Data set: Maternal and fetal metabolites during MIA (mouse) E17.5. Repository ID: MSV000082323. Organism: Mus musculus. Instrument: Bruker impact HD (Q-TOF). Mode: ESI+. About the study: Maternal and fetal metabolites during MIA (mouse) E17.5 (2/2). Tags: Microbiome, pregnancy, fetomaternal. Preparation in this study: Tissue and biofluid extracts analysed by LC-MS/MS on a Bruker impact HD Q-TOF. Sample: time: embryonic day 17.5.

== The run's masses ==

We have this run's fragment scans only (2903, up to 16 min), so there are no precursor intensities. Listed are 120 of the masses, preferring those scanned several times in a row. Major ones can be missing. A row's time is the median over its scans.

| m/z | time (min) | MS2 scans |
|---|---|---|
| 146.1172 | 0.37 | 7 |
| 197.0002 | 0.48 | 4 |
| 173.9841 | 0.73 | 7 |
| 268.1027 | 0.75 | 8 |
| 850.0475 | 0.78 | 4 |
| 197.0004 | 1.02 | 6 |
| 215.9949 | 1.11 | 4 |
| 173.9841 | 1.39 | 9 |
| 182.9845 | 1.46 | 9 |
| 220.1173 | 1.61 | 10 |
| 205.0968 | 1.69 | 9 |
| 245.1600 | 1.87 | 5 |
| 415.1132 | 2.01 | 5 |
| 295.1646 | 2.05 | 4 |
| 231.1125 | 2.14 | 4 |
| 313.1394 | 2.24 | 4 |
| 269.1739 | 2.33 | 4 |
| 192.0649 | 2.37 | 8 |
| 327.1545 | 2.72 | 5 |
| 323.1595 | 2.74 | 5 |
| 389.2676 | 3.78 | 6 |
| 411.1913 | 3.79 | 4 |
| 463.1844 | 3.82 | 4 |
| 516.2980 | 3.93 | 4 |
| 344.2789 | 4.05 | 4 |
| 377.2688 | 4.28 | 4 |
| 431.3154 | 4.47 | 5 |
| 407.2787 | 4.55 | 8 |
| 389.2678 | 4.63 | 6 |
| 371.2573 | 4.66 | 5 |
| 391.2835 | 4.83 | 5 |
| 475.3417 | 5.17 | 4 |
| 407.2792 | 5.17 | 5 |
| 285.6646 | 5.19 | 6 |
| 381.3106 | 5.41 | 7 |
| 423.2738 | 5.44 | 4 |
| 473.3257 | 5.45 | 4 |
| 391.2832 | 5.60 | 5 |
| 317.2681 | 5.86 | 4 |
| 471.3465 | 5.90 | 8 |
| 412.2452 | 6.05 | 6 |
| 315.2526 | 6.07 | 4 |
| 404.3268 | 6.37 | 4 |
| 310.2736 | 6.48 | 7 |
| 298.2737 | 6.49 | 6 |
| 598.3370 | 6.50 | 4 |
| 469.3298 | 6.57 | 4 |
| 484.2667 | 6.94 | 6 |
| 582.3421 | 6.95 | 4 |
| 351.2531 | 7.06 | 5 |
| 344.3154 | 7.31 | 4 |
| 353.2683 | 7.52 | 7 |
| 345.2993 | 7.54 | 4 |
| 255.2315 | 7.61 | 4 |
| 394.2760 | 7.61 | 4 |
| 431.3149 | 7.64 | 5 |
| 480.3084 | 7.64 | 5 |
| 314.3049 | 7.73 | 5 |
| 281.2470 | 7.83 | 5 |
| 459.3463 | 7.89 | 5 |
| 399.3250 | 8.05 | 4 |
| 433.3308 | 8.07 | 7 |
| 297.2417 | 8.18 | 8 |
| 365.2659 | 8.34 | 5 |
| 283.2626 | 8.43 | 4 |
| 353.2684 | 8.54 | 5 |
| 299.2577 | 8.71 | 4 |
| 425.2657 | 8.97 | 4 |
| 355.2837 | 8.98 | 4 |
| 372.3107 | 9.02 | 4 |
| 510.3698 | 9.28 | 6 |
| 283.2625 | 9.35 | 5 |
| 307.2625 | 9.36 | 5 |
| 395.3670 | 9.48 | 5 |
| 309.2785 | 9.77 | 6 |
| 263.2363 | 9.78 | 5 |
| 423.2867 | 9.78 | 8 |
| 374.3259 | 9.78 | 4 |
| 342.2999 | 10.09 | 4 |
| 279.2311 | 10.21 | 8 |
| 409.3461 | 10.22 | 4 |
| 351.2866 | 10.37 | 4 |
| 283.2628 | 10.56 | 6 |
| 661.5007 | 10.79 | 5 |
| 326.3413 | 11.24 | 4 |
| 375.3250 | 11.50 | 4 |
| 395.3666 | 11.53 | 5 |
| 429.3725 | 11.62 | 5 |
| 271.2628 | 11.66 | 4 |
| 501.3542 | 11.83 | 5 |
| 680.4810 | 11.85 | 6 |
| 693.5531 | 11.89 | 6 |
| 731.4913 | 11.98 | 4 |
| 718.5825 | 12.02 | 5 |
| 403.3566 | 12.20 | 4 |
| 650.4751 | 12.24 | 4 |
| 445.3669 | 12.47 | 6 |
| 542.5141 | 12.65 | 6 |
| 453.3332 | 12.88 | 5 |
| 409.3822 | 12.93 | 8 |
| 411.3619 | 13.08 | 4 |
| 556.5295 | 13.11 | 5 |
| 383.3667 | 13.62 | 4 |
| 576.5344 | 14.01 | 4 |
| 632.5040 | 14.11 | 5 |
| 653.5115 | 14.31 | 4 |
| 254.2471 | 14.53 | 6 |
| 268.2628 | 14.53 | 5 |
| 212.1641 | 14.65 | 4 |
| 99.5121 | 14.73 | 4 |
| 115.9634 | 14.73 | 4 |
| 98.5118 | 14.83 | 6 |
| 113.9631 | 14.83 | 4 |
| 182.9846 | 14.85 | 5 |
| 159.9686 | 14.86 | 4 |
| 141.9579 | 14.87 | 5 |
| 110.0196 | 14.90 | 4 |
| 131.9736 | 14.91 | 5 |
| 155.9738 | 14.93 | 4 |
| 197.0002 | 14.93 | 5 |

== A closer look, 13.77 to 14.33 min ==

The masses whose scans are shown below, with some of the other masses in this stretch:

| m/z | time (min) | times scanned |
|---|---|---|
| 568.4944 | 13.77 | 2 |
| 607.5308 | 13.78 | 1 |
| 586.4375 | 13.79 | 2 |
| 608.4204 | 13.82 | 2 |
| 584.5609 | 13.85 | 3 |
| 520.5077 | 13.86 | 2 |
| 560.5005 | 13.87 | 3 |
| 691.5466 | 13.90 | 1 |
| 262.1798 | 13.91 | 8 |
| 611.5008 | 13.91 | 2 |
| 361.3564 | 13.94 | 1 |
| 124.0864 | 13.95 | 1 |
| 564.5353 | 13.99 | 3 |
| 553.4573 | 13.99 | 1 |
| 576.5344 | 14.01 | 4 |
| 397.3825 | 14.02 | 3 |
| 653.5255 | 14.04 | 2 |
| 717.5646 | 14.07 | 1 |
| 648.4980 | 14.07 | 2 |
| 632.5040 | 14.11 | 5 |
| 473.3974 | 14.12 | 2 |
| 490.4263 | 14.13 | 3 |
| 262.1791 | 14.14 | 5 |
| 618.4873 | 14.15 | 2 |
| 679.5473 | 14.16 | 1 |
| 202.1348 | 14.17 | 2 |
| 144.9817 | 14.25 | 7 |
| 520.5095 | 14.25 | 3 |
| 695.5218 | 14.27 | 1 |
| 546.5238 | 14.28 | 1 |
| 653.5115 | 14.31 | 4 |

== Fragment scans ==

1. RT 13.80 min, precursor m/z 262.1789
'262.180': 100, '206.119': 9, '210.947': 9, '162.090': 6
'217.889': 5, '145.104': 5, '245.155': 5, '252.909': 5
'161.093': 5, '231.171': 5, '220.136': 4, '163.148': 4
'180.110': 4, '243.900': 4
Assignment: Composition C16H24NO2+; not identified further. This scan alone may not settle the call.

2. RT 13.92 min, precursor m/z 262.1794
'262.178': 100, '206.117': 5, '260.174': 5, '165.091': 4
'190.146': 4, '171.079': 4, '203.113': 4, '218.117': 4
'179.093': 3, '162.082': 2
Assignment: Best ion formula, uncertain: C16H24NO2+.

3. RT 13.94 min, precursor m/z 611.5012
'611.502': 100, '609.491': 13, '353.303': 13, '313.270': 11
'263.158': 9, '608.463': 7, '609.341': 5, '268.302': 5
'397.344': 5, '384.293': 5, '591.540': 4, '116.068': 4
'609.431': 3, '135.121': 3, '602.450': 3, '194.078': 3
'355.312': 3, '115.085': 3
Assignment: By mass alone: 115.085 C5H11N2O+.

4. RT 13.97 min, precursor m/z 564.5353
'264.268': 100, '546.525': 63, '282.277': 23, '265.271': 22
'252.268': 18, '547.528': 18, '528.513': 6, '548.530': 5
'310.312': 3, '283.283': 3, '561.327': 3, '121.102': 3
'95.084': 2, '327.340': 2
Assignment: The fragments point to ceramide: Cer 18:1;O2/18:1, C36H69NO3, [M+H]+.
Annotated peaks:
  m/z 528.513 C36H66NO+ (2 H2O lost)
  m/z 282.277 C18H36NO+
  m/z 264.268 C18H34N+
  m/z 252.268 C17H34N+

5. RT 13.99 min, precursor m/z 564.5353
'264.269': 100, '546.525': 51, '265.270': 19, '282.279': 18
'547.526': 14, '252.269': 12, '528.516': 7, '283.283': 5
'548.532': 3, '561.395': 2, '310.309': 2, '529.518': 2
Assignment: Fragments are those of a ceramide. Mass fits Cer 18:1;O2/18:1, C36H69NO3, as [M+H]+.
Annotated peaks:
  m/z 546.525 C36H68NO2+ (H2O lost)
  m/z 282.279 C18H36NO+
  m/z 264.269 C18H34N+
  m/z 252.269 C17H34N+

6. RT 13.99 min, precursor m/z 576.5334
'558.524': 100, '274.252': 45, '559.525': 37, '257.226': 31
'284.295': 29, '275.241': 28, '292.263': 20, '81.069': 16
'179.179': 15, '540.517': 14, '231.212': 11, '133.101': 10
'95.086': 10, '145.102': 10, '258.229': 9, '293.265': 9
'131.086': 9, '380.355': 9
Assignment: Likely formula C37H69NO3 ([M+H]+, ion C37H70NO3+).
Annotated peaks:
  m/z 558.524 C37H68NO2+ (H2O lost)
  m/z 292.263 C19H34NO+
  m/z 284.295 C18H38NO+
  m/z 274.252 C19H32N+
  m/z 257.226 C19H29+
  m/z 179.179 C13H23+
  m/z 133.101 C10H13+
  m/z 95.086 C7H11+
  m/z 81.069 C6H9+

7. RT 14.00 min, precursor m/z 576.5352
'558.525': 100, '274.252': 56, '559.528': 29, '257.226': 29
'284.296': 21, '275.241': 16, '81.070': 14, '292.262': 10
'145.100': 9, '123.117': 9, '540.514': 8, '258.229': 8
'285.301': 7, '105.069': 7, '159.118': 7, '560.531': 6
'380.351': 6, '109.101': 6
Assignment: Best ion formula, uncertain: C37H70NO3+.

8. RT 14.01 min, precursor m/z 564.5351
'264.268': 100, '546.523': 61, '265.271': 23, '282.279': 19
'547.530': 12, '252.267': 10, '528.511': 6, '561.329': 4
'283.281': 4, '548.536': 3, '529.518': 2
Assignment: Cer 18:1;O2/18:1, C36H69NO3, [M+H]+; ceramide by its class-specific fragments. Double-bond positions are not determined.
Annotated peaks:
  m/z 546.523 C36H68NO2+ (H2O lost)
  m/z 528.511 C36H66NO+ (2 H2O lost)
  m/z 282.279 C18H36NO+
  m/z 264.268 C18H34N+
  m/z 252.267 C17H34N+

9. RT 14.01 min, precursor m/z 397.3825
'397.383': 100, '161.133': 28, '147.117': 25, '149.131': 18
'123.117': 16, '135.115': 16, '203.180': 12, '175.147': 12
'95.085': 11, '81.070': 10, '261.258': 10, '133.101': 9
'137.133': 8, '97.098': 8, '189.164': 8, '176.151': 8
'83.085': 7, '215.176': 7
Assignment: Composition C29H49+; not identified further.

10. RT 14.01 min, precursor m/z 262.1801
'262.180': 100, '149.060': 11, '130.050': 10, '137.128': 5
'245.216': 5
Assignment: Best ion formula, uncertain: C16H24NO2+. This scan alone may not settle the call.

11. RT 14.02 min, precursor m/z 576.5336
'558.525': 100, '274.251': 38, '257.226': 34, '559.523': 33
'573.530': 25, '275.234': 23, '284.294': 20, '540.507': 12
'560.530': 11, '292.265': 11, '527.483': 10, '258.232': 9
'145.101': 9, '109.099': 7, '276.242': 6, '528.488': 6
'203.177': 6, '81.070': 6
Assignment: Best ion formula, uncertain: C37H70NO3+. This scan alone may not settle the call.

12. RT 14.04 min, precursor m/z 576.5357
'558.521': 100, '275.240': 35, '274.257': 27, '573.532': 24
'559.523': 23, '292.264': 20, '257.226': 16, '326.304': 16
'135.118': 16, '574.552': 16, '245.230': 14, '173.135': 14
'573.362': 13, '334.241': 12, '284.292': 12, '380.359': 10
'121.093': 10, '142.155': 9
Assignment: Tentatively the lipid Cer 37:3;O2 (C37H69NO3, [M+H]+).

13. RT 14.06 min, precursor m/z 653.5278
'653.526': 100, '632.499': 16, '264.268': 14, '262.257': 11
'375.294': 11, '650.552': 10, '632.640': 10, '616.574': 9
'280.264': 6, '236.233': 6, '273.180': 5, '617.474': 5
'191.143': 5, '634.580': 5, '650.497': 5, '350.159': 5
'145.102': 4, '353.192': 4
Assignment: Not annotated.

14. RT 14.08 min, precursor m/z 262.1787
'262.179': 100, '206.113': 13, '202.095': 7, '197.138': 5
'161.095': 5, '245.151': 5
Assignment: Best ion formula, uncertain: C16H24NO2+. This scan alone may not settle the call.

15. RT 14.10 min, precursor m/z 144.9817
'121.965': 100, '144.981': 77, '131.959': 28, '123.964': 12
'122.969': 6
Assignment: Reads as inorganic or metal-containing ion.

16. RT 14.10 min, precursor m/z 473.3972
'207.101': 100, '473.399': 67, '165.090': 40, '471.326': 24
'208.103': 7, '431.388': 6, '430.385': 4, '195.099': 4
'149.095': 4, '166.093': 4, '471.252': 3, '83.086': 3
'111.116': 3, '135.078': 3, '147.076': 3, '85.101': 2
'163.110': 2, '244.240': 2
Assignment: [M+H]+ of C31H52O3: alpha-TOCHOPHERYL ACETATE, CC(=O)Oc1c(C)c(C)c2c(c1C)CCC(C)(CCCC(C)CCCC(C)CCCC(C)C)O2, or an isomer much like it. Class: Prenol lipids.
Annotated peaks:
  m/z 473.399 precursor
  m/z 431.388 C29H51O2+ (C2H2O lost)
  m/z 207.101 C12H15O3+
  m/z 165.090 C10H13O2+
Candidates for C31H52O3 [M+H]+, with the chance of each:
  alpha-TOCHOPHERYL ACETATE, CC(=O)Oc1c(C)c(C)c2c(c1C)CCC(C)(CCCC(C)CCCC(C)CCCC(C)C)O2 35%
  CCC1COc2c(C)c(C)c(OC(C)=O)c(C)c2C1CCC(C)CCCC(C)CCCC(C)C 9%
  CCCCCCCCCCCCCCCCC1(C)CCc2c(C)c(OC(C)=O)c(C)c(C)c2O1 7%
  CC(=O)Oc1c(C)c(C)c2c(c1C)CC(CCCC(C)CCCC(C)CCCC(C)C)C(C)O2 (in silico) 3%
  not listed 46%

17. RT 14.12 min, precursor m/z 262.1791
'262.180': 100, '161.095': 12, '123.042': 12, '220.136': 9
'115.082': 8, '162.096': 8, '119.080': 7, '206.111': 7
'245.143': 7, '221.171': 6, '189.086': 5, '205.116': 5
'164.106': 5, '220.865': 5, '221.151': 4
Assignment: Best ion formula, uncertain: C16H24NO2+. This scan alone may not settle the call.

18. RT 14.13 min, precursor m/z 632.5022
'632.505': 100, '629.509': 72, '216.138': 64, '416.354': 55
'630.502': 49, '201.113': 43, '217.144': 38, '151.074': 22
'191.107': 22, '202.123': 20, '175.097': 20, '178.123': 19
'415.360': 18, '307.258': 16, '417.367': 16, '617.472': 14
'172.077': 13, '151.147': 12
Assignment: By mass alone: 151.147 C11H19+.

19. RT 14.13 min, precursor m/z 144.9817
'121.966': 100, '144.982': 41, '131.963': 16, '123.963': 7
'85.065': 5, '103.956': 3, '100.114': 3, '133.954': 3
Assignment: Reads as inorganic or metal-containing ion.

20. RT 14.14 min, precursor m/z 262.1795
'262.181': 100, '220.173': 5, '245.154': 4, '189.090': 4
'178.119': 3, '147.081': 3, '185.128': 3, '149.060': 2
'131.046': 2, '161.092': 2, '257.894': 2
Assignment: Composition C16H24NO2+; not identified further.

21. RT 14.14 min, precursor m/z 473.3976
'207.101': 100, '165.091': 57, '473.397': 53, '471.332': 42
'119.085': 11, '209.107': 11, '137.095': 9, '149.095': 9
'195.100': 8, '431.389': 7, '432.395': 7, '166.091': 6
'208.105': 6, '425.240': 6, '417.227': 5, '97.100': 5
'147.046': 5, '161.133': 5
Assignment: [M+H]+ of C31H52O3: alpha-TOCHOPHERYL ACETATE, CC(=O)Oc1c(C)c(C)c2c(c1C)CCC(C)(CCCC(C)CCCC(C)CCCC(C)C)O2, or an isomer much like it. Class: Prenol lipids. This scan alone may not settle the call.
Annotated peaks:
  m/z 473.397 precursor
  m/z 207.101 C12H15O3+
  m/z 165.091 C10H13O2+
  m/z 149.095 C10H13O+
  m/z 137.095 C9H13O+
  m/z 119.085 C9H11+
  m/z 97.100 C7H13+
Candidates for C31H52O3 [M+H]+, with the chance of each:
  alpha-TOCHOPHERYL ACETATE, CC(=O)Oc1c(C)c(C)c2c(c1C)CCC(C)(CCCC(C)CCCC(C)CCCC(C)C)O2 32%
  CCC1COc2c(C)c(C)c(OC(C)=O)c(C)c2C1CCC(C)CCCC(C)CCCC(C)C 8%
  CCCCCCCCCCCCCCCCC1(C)CCc2c(C)c(OC(C)=O)c(C)c(C)c2O1 6%
  not listed 54%

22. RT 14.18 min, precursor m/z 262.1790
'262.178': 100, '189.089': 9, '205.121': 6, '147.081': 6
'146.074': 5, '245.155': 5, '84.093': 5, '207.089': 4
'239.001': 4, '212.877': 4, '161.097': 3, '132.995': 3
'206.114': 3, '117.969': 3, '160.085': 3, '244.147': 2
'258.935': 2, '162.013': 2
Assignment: Best ion formula, uncertain: C16H24NO2+. This scan alone may not settle the call.

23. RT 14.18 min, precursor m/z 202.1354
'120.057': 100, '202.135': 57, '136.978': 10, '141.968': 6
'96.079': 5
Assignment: Composition C11H21ClN+; not identified further.
Annotated peaks:
  m/z 202.135 precursor
  m/z 120.057 C5H11ClN+ (C6H10 lost)
  m/z 96.079 C6H10N+

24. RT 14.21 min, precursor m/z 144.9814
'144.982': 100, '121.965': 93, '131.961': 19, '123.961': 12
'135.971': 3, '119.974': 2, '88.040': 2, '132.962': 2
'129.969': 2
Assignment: Reads as inorganic or metal-containing ion.

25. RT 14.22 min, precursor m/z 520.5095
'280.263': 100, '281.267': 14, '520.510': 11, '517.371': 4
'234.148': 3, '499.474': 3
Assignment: Tentative formulas, best first: C34H66NO2+ 0.71.

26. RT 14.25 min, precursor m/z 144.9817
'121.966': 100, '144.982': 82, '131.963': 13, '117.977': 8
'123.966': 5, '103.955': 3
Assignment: Reads as inorganic or metal-containing ion.

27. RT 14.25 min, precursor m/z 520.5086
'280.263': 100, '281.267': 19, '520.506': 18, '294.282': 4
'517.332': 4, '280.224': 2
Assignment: Best ion formula, uncertain: C34H66NO2+. Another ion of the same compound would help confirm this.
Annotated peaks:
  m/z 520.506 precursor
  m/z 280.263 C18H34NO+

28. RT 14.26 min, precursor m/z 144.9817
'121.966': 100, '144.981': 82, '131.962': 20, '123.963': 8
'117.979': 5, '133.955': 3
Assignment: Reads as inorganic or metal-containing ion.

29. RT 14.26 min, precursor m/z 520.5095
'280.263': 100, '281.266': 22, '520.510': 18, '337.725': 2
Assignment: Tentative formulas, best first: C34H66NO2+ 0.24.

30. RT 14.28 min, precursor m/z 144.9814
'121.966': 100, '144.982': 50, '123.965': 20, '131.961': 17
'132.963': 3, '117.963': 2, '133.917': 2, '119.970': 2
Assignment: Reads as inorganic or metal-containing ion.

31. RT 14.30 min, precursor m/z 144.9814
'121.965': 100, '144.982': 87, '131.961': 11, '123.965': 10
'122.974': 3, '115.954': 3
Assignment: Reads as inorganic or metal-containing ion.

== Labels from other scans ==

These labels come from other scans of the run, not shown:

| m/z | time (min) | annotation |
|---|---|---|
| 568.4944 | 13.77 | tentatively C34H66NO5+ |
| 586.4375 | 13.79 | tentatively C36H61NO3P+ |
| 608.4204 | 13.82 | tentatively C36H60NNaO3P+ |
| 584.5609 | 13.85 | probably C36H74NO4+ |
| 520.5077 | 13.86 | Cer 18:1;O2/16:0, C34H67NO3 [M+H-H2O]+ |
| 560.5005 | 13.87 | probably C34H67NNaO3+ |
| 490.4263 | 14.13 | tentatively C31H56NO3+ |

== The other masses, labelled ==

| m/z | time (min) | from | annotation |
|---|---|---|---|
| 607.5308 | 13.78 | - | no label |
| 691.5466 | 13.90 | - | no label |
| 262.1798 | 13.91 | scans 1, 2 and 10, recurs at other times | probably C16H24NO2+ (perhaps background, or a peak's tail) |
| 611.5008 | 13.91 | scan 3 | no label |
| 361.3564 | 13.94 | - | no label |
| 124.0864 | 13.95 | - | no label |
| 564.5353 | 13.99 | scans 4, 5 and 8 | Cer 18:1;O2/18:1, C36H69NO3 [M+H]+ |
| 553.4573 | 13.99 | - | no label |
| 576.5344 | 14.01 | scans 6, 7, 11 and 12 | tentatively Cer 37:3;O2, C37H69NO3 [M+H]+ |
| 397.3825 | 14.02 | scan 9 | probably C29H49+ |
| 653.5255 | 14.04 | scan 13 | no label |
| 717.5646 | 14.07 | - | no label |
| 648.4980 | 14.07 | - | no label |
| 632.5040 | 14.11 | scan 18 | no label |
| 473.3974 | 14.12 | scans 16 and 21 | alpha-TOCHOPHERYL ACETATE or an isomer, C31H52O3 [M+H]+ |
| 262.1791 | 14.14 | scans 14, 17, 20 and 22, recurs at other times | tentatively C16H24NO2+ (perhaps background, or a peak's tail) |
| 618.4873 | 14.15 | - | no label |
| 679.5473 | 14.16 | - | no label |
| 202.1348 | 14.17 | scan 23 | C11H21ClN+ |
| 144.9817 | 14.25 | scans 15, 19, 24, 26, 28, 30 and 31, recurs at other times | probably an inorganic or metal-containing ion (perhaps background, or a peak's tail) |
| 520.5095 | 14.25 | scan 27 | tentatively C34H66NO2+ |
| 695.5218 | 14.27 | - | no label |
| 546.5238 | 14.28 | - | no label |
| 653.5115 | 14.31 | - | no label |